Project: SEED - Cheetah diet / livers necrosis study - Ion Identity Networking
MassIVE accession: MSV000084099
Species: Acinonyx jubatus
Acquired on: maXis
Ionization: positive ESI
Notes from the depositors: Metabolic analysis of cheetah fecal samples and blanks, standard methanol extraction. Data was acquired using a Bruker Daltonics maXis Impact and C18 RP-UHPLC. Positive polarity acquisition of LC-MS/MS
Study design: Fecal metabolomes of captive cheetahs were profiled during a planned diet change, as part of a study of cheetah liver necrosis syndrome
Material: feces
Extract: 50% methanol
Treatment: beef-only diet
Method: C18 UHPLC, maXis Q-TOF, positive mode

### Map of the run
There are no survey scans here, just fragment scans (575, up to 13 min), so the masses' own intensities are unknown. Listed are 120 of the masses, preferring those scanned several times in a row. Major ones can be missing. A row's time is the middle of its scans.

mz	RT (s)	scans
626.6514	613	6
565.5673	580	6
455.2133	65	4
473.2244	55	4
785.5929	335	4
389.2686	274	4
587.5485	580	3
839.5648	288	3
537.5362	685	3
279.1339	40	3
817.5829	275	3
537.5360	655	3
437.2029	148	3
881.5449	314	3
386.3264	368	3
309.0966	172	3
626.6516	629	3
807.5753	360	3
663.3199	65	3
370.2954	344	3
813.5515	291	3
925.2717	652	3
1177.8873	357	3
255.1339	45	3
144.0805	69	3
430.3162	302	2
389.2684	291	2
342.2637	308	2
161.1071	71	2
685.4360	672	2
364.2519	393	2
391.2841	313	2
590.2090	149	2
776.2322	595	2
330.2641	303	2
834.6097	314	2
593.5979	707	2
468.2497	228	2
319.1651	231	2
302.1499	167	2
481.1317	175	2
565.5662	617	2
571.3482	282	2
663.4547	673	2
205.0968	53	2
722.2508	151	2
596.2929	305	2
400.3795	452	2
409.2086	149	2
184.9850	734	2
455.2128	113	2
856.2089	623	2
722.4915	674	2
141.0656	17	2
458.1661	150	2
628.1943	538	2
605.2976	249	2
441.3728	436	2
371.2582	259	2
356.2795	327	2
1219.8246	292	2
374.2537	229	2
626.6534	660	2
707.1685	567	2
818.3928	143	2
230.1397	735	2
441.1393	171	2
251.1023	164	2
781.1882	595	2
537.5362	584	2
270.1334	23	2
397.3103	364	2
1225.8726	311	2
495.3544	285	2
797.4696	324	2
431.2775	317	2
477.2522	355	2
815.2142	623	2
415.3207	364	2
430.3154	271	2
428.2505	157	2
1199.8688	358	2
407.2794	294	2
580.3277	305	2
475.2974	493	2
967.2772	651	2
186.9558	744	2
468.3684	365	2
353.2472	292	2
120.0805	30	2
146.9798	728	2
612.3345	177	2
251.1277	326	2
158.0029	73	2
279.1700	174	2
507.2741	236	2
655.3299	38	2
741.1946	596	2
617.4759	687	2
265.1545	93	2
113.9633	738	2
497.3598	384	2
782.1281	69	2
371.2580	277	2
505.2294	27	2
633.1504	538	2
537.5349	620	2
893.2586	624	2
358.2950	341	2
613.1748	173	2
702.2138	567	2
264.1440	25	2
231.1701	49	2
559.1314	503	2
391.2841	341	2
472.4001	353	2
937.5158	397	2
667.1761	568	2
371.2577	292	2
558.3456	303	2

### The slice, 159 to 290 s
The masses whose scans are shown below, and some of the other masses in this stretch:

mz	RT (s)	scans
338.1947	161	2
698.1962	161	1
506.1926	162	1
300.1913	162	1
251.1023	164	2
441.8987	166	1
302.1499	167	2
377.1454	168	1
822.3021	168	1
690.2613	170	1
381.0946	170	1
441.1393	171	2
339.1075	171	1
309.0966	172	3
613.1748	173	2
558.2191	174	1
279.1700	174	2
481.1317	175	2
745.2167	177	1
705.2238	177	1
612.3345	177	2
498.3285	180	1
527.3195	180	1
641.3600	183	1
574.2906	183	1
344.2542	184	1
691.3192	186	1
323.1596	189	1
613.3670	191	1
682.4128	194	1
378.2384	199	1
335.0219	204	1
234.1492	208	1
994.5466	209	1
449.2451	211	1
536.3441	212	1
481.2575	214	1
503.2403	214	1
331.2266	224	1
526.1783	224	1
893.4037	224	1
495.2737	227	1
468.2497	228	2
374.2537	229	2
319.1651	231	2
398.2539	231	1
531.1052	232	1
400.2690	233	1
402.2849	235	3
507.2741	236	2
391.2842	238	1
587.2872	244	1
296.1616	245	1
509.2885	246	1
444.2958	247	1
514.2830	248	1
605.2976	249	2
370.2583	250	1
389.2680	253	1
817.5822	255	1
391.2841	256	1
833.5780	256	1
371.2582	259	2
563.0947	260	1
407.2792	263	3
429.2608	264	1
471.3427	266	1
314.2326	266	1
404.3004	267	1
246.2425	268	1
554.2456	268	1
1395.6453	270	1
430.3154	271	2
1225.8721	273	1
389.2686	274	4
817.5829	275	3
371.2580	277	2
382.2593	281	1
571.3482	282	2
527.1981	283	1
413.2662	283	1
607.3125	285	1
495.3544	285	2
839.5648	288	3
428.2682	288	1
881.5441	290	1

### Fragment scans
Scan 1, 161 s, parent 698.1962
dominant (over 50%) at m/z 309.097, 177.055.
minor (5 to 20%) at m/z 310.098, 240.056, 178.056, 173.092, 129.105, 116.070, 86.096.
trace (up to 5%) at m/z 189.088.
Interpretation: By mass alone: 116.070 C5H10NO2+, 86.096 C5H12N+. Ranked ion formulas (unconfirmed): C35H37N3NaO7S2+, score 0.12. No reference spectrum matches.

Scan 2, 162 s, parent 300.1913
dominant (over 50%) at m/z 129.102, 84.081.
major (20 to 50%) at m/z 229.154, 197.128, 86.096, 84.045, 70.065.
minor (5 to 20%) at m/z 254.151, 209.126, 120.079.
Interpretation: Ion formula probably C14H26N3O4+. Another ion of the same compound would help confirm this.
Annotated peaks:
- m/z 70.065 C4H8N+
- m/z 84.045 C4H6NO+
- m/z 84.081 C5H10N+
- m/z 86.096 C5H12N+
- m/z 129.102 C6H13N2O+
- m/z 197.128 C10H17N2O2+
- m/z 229.154 C11H21N2O3+

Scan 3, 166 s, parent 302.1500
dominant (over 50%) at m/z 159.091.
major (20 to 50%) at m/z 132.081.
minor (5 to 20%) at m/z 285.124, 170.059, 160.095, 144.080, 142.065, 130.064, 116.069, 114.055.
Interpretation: [M+H]+ of C16H19N3O3; probably trp-pro, NC(Cc1c[nH]c2ccccc12)C(=O)N1CCCC1C(=O)O or a near isomer. Class: Carboxylic acids and derivatives.
Annotated peaks:
- m/z 114.055 C5H8NO2+
- m/z 130.064 C9H8N+
- m/z 132.081 C9H10N+
- m/z 142.065 C10H8N+
- m/z 144.080 C10H10N+
- m/z 159.091 C10H11N2+
- m/z 170.059 C11H8NO+
- m/z 285.124 C16H17N2O3+

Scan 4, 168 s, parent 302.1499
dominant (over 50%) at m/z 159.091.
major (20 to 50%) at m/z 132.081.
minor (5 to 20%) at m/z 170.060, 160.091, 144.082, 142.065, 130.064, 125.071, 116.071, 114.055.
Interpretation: [M+H]+ of C16H19N3O3; probably trp-pro, NC(Cc1c[nH]c2ccccc12)C(=O)N1CCCC1C(=O)O or a near isomer. Class: Carboxylic acids and derivatives.
Annotated peaks:
- m/z 114.055 C5H8NO2+
- m/z 116.071 C5H10NO2+
- m/z 125.071 C6H9N2O+
- m/z 132.081 C9H10N+
- m/z 142.065 C10H8N+
- m/z 159.091 C10H11N2+
- m/z 170.060 C11H8NO+

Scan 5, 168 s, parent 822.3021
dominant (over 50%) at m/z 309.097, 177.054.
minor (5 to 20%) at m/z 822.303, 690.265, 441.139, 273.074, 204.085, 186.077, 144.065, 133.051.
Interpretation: By mass alone: 144.065 C6H10NO3+, 133.051 C6H5N4+. No formula scored well. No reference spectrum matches.

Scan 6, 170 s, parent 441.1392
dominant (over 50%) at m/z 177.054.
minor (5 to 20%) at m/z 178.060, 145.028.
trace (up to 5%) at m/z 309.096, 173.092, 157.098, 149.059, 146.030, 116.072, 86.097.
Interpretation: Ion formula probably C20H25O11+.
Annotated peaks:
- m/z 145.028 C9H5O2+
- m/z 177.054 C10H9O3+
Ranked candidates for C20H26O12 [M+H-H2O]+:
- COc1cc(C=CC(=O)OC2C(OCC3OC(O)C(O)C3O)OC(CO)C2O)ccc1O (0.07)
- COc1cc(C=CC(=O)OC2C(OCC(O)C(O)C(O)C=O)OC(CO)C2O)ccc1O (0.05)
- COc1cc(C=CC(=O)OCC2OC(OC3C(O)COC(O)C3O)C(O)C2O)ccc1O (0.04)
- COc1cc(C=CC(=O)OCC2OC(O)C(OC3OCC(O)C(O)C3O)C2O)ccc1O (0.04)
- 2'-(E)-Feruloyl-3-(arabinosylxylose), COc1cc(C=CC(=O)OC2C(OC3C(O)COC(O)C3O)OC(CO)C2O)ccc1O (0.03)
- not listed (0.77)

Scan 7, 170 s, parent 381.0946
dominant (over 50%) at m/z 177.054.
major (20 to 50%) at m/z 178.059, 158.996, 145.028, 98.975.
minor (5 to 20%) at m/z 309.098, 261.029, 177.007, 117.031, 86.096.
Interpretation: By mass alone: 86.096 C5H12N+. No formula scored well. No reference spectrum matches.

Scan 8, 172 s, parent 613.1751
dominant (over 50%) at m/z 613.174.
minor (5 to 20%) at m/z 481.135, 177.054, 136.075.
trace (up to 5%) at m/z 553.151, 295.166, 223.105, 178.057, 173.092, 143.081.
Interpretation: Precursor loses C2H4O2 to 553.151. By mass alone: 173.092 C7H13N2O3+, 143.081 C6H11N2O2+. Ranked ion formulas (unconfirmed): C21H26FN10O11+, score 0.25; C27H24F3N8O6+, score 0.25; C30H23F2N8O5+, score 0.25. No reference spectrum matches.

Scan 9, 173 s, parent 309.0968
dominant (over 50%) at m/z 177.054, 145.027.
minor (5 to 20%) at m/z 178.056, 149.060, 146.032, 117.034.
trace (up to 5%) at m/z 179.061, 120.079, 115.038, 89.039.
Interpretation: C15H17O7+; most likely C15H16O7 as [M+H]+. No structure assigned. Class: Cinnamic acids and derivatives.
Annotated peaks:
- m/z 117.034 C8H5O+
- m/z 145.027 C9H5O2+
- m/z 149.060 C9H9O2+
- m/z 177.054 C10H9O3+

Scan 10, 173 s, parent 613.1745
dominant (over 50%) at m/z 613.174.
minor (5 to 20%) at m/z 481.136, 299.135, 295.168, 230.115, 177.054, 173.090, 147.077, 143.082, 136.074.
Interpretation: No formula scored well. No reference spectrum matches.

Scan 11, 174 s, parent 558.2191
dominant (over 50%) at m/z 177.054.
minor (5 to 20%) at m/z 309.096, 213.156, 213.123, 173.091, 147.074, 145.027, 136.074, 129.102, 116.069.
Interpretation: By mass alone: 173.091 C7H13N2O3+, 129.102 C6H13N2O+. No formula scored well. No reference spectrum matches.

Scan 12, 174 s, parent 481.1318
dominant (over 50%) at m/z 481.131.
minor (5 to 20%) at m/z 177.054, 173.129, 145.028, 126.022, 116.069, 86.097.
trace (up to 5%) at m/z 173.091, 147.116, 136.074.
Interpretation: By mass alone: 173.091 C7H13N2O3+, 147.116 C11H15+, 86.097 C5H12N+. Possible markers: 86.097 (leucine or isoleucine immonium). No formula scored well. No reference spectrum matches.

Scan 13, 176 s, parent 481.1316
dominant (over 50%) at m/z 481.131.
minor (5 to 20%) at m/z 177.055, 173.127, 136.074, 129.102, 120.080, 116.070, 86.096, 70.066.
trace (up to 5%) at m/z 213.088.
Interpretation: By mass alone: 120.080 C8H10N+, 86.096 C5H12N+. Possible markers: 120.080 (phenylalanine immonium), 86.096 (leucine or isoleucine immonium). No formula scored well. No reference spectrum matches.

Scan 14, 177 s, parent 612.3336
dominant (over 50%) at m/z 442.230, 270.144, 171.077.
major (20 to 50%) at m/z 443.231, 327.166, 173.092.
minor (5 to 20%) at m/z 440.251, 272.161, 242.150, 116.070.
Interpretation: Ion formula probably C27H46N7O9+.
Annotated peaks:
- m/z 116.070 C5H10NO2+
- m/z 171.077 C7H11N2O3+
- m/z 173.092 C7H13N2O3+
- m/z 242.150 C11H20N3O3+
- m/z 270.144 C12H20N3O4+
- m/z 327.166 C14H23N4O5+
- m/z 442.230 C19H32N5O7+

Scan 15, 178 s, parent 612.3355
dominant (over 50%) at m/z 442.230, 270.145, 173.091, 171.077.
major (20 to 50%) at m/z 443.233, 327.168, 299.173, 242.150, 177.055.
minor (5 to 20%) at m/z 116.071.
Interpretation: Ion formula probably C27H46N7O9+.
Annotated peaks:
- m/z 116.071 C5H10NO2+
- m/z 171.077 C7H11N2O3+
- m/z 173.091 C7H13N2O3+
- m/z 177.055 C10H9O3+
- m/z 242.150 C11H20N3O3+
- m/z 442.230 C19H32N5O7+

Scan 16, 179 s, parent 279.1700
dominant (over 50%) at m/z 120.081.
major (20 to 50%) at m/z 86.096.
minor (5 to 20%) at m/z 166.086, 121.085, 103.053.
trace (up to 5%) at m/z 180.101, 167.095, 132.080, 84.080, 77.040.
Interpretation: Tentatively H-Phe-Leu-OH, CC(C)CC(NC(=O)C(N)Cc1ccccc1)C(=O)O or a related isomer (C15H22N2O3, [M+H]+). Class: Carboxylic acids and derivatives.
Annotated peaks:
- m/z 86.096 C5H12N+
- m/z 120.081 C8H10N+
- m/z 166.086 C9H12NO2+

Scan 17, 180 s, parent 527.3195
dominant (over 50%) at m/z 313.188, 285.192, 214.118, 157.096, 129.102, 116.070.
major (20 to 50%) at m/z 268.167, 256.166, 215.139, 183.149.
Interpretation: C24H43N6O7+; most likely C24H42N6O7 as [M+H]+. No structure assigned.
Annotated peaks:
- m/z 116.070 C5H10NO2+
- m/z 129.102 C6H13N2O+
- m/z 183.149 C10H19N2O+
- m/z 214.118 C9H16N3O3+
- m/z 215.139 C10H19N2O3+
- m/z 285.192 C13H25N4O3+
Ranked candidates for C24H42N6O7 [M+H]+:
- CC(C)C(NC(=O)CN)C(=O)NCC(=O)NC(C(=O)NC(C(=O)N1CCCC1C(=O)O)C(C)C)C(C)C (in silico) (0.15)
- not listed (0.85)

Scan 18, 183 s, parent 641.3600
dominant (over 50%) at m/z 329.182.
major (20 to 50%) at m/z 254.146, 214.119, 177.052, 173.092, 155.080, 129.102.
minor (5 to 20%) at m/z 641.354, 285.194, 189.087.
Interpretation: Tentatively CC(C)C(NC(=O)CN)C(=O)NCC(=O)NC(C(=O)N1CCCC1C(=O)NCC(=O)NC(C(=O)NCC(=O)O)C(C)C)C(C)C or a related isomer (C28H48N8O9, [M+H]+). Class: Polypeptides. A better scan would help confirm this.
Annotated peaks:
- m/z 129.102 C6H13N2O+
- m/z 155.080 C7H11N2O2+
- m/z 173.092 C7H13N2O3+
- m/z 177.052 C6H5N6O+
- m/z 641.354 C28H49N8O9+ (precursor)

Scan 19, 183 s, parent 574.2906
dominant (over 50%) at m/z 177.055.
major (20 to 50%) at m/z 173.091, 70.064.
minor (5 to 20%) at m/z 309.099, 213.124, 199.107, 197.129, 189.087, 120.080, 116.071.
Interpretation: By mass alone: 173.091 C7H13N2O3+, 120.080 C8H10N+, 116.071 C5H10NO2+. Possible markers: 120.080 (phenylalanine immonium). No formula scored well. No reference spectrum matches.

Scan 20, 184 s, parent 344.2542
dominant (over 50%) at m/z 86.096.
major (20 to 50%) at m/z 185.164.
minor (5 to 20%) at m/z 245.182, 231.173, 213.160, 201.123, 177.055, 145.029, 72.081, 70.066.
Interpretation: C17H34N3O4+; most likely C17H33N3O4 as [M+H]+. No structure assigned. Class: Polypeptides.
Annotated peaks:
- m/z 70.066 C4H8N+
- m/z 72.081 C4H10N+
- m/z 86.096 C5H12N+
- m/z 177.055 C10H9O3+
- m/z 185.164 C10H21N2O+
- m/z 201.123 C9H17N2O3+
- m/z 213.160 C11H21N2O2+
Ranked candidates for C17H33N3O4 [M+H]+:
- Val-Ile-Ile, CCC(C)C(NC(=O)C(NC(=O)C(N)C(C)C)C(C)CC)C(=O)O (0.06)
- Val-Ile-Leu, CCC(C)C(NC(=O)C(N)C(C)C)C(=O)NC(CC(C)C)C(=O)O (0.04)
- Val-Leu-Ile, CCC(C)C(NC(=O)C(CC(C)C)NC(=O)C(N)C(C)C)C(=O)O (0.03)
- not listed (0.87)

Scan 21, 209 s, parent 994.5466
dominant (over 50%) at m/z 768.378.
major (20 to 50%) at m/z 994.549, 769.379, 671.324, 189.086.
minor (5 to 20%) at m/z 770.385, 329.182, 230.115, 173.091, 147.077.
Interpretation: By mass alone: 173.091 C7H13N2O3+. No formula scored well. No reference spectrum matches.

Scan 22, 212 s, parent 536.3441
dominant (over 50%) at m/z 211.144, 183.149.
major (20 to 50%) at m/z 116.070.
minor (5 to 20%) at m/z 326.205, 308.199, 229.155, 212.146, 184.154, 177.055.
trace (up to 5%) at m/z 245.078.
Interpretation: Tentatively CCC(C)C(NC(=O)C1CCCN1C(=O)C(CC(C)C)NC(=O)C1CCCN1)C(=O)N1CCCC1C(=O)O or a related isomer (C27H45N5O6, [M+H]+). Class: Polypeptides.
Annotated peaks:
- m/z 116.070 C5H10NO2+
- m/z 177.055 C10H9O3+
- m/z 183.149 C10H19N2O+
- m/z 211.144 C11H19N2O2+
- m/z 229.155 C11H21N2O3+
Ranked candidates for C27H45N5O6 [M+H]+:
- CCC(C)C(NC(=O)C1CCCN1C(=O)C(CC(C)C)NC(=O)C1CCCN1)C(=O)N1CCCC1C(=O)O (0.41)
- CCC(C)C(NC(=O)C1CCCN1)C(=O)N1CCCC1C(=O)NC(CC(C)C)C(=O)N1CCCC1C(=O)O (in silico) (0.03)
- not listed (0.56)

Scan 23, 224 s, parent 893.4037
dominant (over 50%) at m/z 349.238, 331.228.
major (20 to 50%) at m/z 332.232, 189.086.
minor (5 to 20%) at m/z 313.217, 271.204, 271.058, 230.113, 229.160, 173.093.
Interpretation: No formula scored well. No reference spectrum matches.

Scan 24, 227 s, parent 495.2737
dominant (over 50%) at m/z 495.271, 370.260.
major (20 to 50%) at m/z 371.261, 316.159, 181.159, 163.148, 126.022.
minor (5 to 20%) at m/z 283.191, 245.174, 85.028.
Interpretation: C22H43N2O8S+; most likely C22H42N2O8S as [M+H]+. No structure assigned.
Annotated peaks:
- m/z 85.028 C4H5O2+
- m/z 126.022 C2H8NO3S+
- m/z 163.148 C12H19+
- m/z 181.159 C12H21O+
- m/z 245.174 C13H25O4+
- m/z 283.191 C16H27O4+
- m/z 495.271 C22H43N2O8S+ (precursor)
Ranked candidates for C22H42N2O8S [M+H]+:
- C[N+](C)(C)CC(CC(=O)[O-])OC(=O)CCCCCCCCCCCC(=O)NCCS(=O)(=O)O (in silico) (0.21)
- not listed (0.79)

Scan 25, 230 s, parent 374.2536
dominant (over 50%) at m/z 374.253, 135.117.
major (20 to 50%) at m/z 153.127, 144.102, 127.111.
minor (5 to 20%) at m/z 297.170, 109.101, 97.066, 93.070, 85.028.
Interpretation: C19H36NO6+; most likely C19H35NO6 as [M+H]+. No structure assigned.
Annotated peaks:
- m/z 85.028 C4H5O2+
- m/z 93.070 C7H9+
- m/z 109.101 C8H13+
- m/z 127.111 C8H15O+
- m/z 135.117 C10H15+
- m/z 144.102 C7H14NO2+
- m/z 153.127 C10H17O+
- m/z 297.170 C16H25O5+
- m/z 374.253 C19H36NO6+ (precursor)
Ranked candidates for C19H35NO6 [M+H]+:
- CCCCCC(O)C1CCC(CC(=O)OC(CC(=O)[O-])C[N+](C)(C)C)O1 (in silico) (0.12)
- not listed (0.88)

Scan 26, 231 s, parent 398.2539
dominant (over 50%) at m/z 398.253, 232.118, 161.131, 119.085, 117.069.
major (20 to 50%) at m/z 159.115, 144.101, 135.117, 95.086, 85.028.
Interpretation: C21H36NO6+; most likely C21H35NO6 as [M+H]+. No structure assigned.
Annotated peaks:
- m/z 85.028 C4H5O2+
- m/z 95.086 C7H11+
- m/z 117.069 C9H9+
- m/z 119.085 C9H11+
- m/z 135.117 C10H15+
- m/z 144.101 C7H14NO2+
- m/z 232.118 C10H18NO5+
- m/z 398.253 C21H36NO6+ (precursor)

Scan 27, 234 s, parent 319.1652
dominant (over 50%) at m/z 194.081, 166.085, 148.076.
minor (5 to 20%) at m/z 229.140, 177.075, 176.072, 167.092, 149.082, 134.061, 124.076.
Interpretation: C17H23N2O4+; most likely C17H22N2O4 as [M+H]+. No structure assigned.
Annotated peaks:
- m/z 124.076 C7H10NO+
- m/z 148.076 C9H10NO+
- m/z 166.085 C9H12NO2+
- m/z 194.081 C10H12NO3+

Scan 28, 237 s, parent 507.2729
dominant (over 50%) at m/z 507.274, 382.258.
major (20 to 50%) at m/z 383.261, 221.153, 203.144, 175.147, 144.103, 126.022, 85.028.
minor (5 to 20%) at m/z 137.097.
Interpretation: Ion formula probably C23H43N2O8S+.
Annotated peaks:
- m/z 85.028 C4H5O2+
- m/z 126.022 C2H8NO3S+
- m/z 175.147 C13H19+
- m/z 221.153 C14H21O2+
- m/z 382.258 C21H36NO5+
- m/z 507.274 C23H43N2O8S+ (precursor)

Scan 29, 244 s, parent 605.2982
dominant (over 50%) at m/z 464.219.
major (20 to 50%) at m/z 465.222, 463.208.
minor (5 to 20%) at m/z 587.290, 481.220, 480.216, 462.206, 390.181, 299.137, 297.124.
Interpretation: C33H41N4O7+; most likely C33H40N4O7 as [M+H]+. No structure assigned. Class: Tetrapyrroles and derivatives.
Annotated peaks:
- m/z 297.124 C17H17N2O3+
- m/z 299.137 C17H19N2O3+
- m/z 390.181 C23H24N3O3+
- m/z 462.206 C31H28NO3+
- m/z 463.208 C26H29N3O5+•
- m/z 464.219 C31H30NO3+
- m/z 480.216 C31H30NO4+
- m/z 481.220 C28H33O7+

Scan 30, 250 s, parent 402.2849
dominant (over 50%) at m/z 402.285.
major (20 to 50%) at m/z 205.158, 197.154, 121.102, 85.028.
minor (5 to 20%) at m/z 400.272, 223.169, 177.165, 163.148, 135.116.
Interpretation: Ion formula probably C21H40NO6+.
Annotated peaks:
- m/z 85.028 C4H5O2+
- m/z 121.102 C9H13+
- m/z 135.116 C10H15+
- m/z 163.148 C12H19+
- m/z 205.158 C14H21O+
- m/z 223.169 C14H23O2+
- m/z 402.285 C21H40NO6+ (precursor)

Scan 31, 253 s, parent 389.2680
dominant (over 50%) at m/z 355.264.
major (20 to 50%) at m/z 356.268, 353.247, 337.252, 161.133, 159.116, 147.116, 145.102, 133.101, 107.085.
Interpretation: The ion is C24H37O4+. Class: Steroids and steroid derivatives.
Annotated peaks:
- m/z 107.085 C8H11+
- m/z 133.101 C10H13+
- m/z 145.102 C11H13+
- m/z 147.116 C11H15+
- m/z 159.116 C12H15+
- m/z 161.133 C12H17+
- m/z 353.247 C24H33O2+

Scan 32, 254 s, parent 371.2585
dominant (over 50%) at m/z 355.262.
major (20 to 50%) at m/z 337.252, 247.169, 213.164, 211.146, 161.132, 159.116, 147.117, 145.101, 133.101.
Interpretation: The ion is C24H35O3+. Class: Steroids and steroid derivatives.
Annotated peaks:
- m/z 133.101 C10H13+
- m/z 145.101 C11H13+
- m/z 147.117 C11H15+
- m/z 159.116 C12H15+
- m/z 161.132 C12H17+
- m/z 213.164 C16H21+
- m/z 247.169 C16H23O2+

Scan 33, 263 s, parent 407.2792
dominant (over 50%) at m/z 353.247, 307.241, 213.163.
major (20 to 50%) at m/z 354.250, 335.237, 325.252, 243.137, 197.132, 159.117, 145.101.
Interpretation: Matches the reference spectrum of 3-alpha-7-beta-12-keto. Formula C24H38O5, ion [M+H]+, structure CC(CCC(=O)O)C1CCC2C3C(O)CC4CC(O)CCC4(C)C3CC(=O)C12C. Regioisomers cannot be ruled out by MS2. (Lipids and lipid-like molecules / Steroids and steroid derivatives).
Annotated peaks:
- m/z 145.101 C11H13+
- m/z 159.117 C12H15+
- m/z 197.132 C15H17+
- m/z 213.163 C16H21+
- m/z 307.241 C23H31+
- m/z 325.252 C23H33O+
- m/z 335.237 C24H31O+
- m/z 353.247 C24H33O2+

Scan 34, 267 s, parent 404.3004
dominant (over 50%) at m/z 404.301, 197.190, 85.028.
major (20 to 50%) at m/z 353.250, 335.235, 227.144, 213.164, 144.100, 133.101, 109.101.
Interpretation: Ion formula probably C21H42NO6+. A better scan would help confirm this.

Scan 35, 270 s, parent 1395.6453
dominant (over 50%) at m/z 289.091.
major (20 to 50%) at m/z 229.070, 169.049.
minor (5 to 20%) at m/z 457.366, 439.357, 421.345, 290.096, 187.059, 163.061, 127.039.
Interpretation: By mass alone: 127.039 C6H7O3+. No formula scored well. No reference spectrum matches.

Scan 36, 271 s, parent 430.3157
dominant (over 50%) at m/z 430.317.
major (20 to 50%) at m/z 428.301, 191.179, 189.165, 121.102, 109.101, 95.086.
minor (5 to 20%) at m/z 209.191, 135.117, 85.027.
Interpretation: By mass alone: 135.117 C10H15+, 121.102 C9H13+, 109.101 C8H13+, 95.086 C7H11+. No formula scored well. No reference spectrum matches.

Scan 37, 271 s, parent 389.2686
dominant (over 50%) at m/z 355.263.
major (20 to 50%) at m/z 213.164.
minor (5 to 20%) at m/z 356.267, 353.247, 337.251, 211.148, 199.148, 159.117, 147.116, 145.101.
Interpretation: The ion is C24H37O4+. Class: Steroids and steroid derivatives.
Annotated peaks:
- m/z 145.101 C11H13+
- m/z 147.116 C11H15+
- m/z 159.117 C12H15+
- m/z 199.148 C15H19+
- m/z 211.148 C16H19+
- m/z 213.164 C16H21+
- m/z 353.247 C24H33O2+

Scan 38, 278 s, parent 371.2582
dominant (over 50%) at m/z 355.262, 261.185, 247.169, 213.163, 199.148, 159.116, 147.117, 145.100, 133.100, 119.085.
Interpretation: The ion is C24H35O3+. Class: Steroids and steroid derivatives.
Annotated peaks:
- m/z 119.085 C9H11+
- m/z 133.100 C10H13+
- m/z 145.100 C11H13+
- m/z 147.117 C11H15+
- m/z 159.116 C12H15+
- m/z 199.148 C15H19+
- m/z 213.163 C16H21+
- m/z 247.169 C16H23O2+
- m/z 261.185 C17H25O2+

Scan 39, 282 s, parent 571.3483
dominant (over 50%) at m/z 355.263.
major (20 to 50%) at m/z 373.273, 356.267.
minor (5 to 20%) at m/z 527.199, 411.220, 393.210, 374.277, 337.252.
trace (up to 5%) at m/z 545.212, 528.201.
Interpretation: The ion is C30H51O10+. Some main peaks are unassigned, so the spectrum may be mixed.

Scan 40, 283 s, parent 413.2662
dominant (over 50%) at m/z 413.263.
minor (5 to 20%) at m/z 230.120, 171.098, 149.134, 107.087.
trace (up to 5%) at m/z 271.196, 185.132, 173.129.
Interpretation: The ion is C24H38NaO4+. A better scan would help confirm this.

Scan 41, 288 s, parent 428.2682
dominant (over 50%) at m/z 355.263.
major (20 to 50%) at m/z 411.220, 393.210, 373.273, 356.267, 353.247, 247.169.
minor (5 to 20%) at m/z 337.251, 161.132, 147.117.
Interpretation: By mass alone: 161.132 C12H17+, 147.117 C11H15+. No formula scored well. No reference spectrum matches.

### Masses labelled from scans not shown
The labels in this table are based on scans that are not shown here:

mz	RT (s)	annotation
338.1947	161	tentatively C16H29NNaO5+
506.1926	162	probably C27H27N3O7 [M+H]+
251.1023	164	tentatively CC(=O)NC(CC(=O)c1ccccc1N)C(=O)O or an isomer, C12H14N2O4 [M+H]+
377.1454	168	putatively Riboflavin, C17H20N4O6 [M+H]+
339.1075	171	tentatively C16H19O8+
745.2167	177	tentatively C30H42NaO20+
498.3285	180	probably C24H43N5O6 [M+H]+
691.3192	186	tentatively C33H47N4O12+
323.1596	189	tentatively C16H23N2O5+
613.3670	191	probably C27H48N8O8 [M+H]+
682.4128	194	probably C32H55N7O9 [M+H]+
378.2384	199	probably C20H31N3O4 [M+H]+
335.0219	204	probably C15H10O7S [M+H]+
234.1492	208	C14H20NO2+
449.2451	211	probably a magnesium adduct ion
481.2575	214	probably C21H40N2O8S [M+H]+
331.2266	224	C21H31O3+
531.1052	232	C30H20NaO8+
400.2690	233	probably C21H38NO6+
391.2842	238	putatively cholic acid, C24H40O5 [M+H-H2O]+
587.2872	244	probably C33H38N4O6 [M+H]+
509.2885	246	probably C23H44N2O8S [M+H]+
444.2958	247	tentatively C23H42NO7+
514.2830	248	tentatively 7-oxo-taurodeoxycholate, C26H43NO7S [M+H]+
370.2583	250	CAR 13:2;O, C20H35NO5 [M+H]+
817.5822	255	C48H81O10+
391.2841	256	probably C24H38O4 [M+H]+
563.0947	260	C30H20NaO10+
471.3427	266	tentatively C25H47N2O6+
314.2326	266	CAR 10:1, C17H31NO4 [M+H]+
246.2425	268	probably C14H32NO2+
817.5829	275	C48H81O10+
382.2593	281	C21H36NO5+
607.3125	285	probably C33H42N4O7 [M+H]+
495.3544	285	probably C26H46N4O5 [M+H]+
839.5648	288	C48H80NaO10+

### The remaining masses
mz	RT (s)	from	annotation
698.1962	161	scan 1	unlabelled
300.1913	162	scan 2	tentatively C14H26N3O4+
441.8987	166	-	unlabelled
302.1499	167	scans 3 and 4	likely trp-pro or an isomer, C16H19N3O3 [M+H]+
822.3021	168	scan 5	unlabelled
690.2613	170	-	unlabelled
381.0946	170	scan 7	unlabelled
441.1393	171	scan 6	tentatively C20H25O11+
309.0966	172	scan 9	probably C15H16O7 [M+H]+
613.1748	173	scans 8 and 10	unlabelled
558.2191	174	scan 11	unlabelled
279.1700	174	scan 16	tentatively H-Phe-Leu-OH or an isomer, C15H22N2O3 [M+H]+
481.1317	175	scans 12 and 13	unlabelled
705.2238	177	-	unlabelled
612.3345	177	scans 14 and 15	tentatively C27H46N7O9+
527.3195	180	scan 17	probably C24H42N6O7 [M+H]+
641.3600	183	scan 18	tentatively CC(C)C(NC(=O)CN)C(=O)NCC(=O)NC(C(=O)N1CCCC1C(=O)NCC(=O)NC(C(=O)NCC(=O)O)C(C)C)C(C)C or an isomer, C28H48N8O9 [M+H]+
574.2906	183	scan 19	unlabelled
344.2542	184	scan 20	probably C17H33N3O4 [M+H]+
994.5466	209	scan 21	unlabelled
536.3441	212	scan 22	tentatively CCC(C)C(NC(=O)C1CCCN1C(=O)C(CC(C)C)NC(=O)C1CCCN1)C(=O)N1CCCC1C(=O)O or an isomer, C27H45N5O6 [M+H]+
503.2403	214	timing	probably [M+Na]+ of the molecule that gives 481.2575 (C21H40N2O8S)
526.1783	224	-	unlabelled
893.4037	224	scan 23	unlabelled
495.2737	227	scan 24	probably C22H42N2O8S [M+H]+
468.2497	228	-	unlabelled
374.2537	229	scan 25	probably C19H35NO6 [M+H]+
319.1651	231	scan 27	probably C17H22N2O4 [M+H]+
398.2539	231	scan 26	probably C21H35NO6 [M+H]+
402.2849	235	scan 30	tentatively C21H40NO6+
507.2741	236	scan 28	tentatively C23H43N2O8S+
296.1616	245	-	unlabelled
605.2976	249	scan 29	probably C33H40N4O7 [M+H]+
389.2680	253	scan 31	C24H37O4+
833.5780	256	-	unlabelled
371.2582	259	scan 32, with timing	probably [M+H-2H2O]+ of the molecule that gives 407.2792 (putatively 3-alpha-7-beta-12-keto)
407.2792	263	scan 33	putatively 3-alpha-7-beta-12-keto, C24H38O5 [M+H]+
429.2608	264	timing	probably [M+Na]+ of the molecule that gives 407.2792 (putatively 3-alpha-7-beta-12-keto)
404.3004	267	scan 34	tentatively C21H42NO6+
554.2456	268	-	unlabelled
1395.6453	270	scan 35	unlabelled
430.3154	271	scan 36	unlabelled
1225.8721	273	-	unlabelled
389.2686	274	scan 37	C24H37O4+
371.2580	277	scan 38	C24H35O3+
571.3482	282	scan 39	probably C30H51O10+ (the spectrum may be mixed)
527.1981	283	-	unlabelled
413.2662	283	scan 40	probably C24H38NaO4+
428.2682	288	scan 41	unlabelled
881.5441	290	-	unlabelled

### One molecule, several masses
- At 214 s, 2 masses probably come from one molecule, C21H40N2O8S: 481.2575 [M+H]+ and 503.2403 [M+Na]+.
- At 263 s, 3 masses probably come from one molecule, putatively 3-alpha-7-beta-12-keto (C24H38O5): 407.2792 [M+H]+, 429.2608 [M+Na]+ and 371.2582 [M+H-2H2O]+.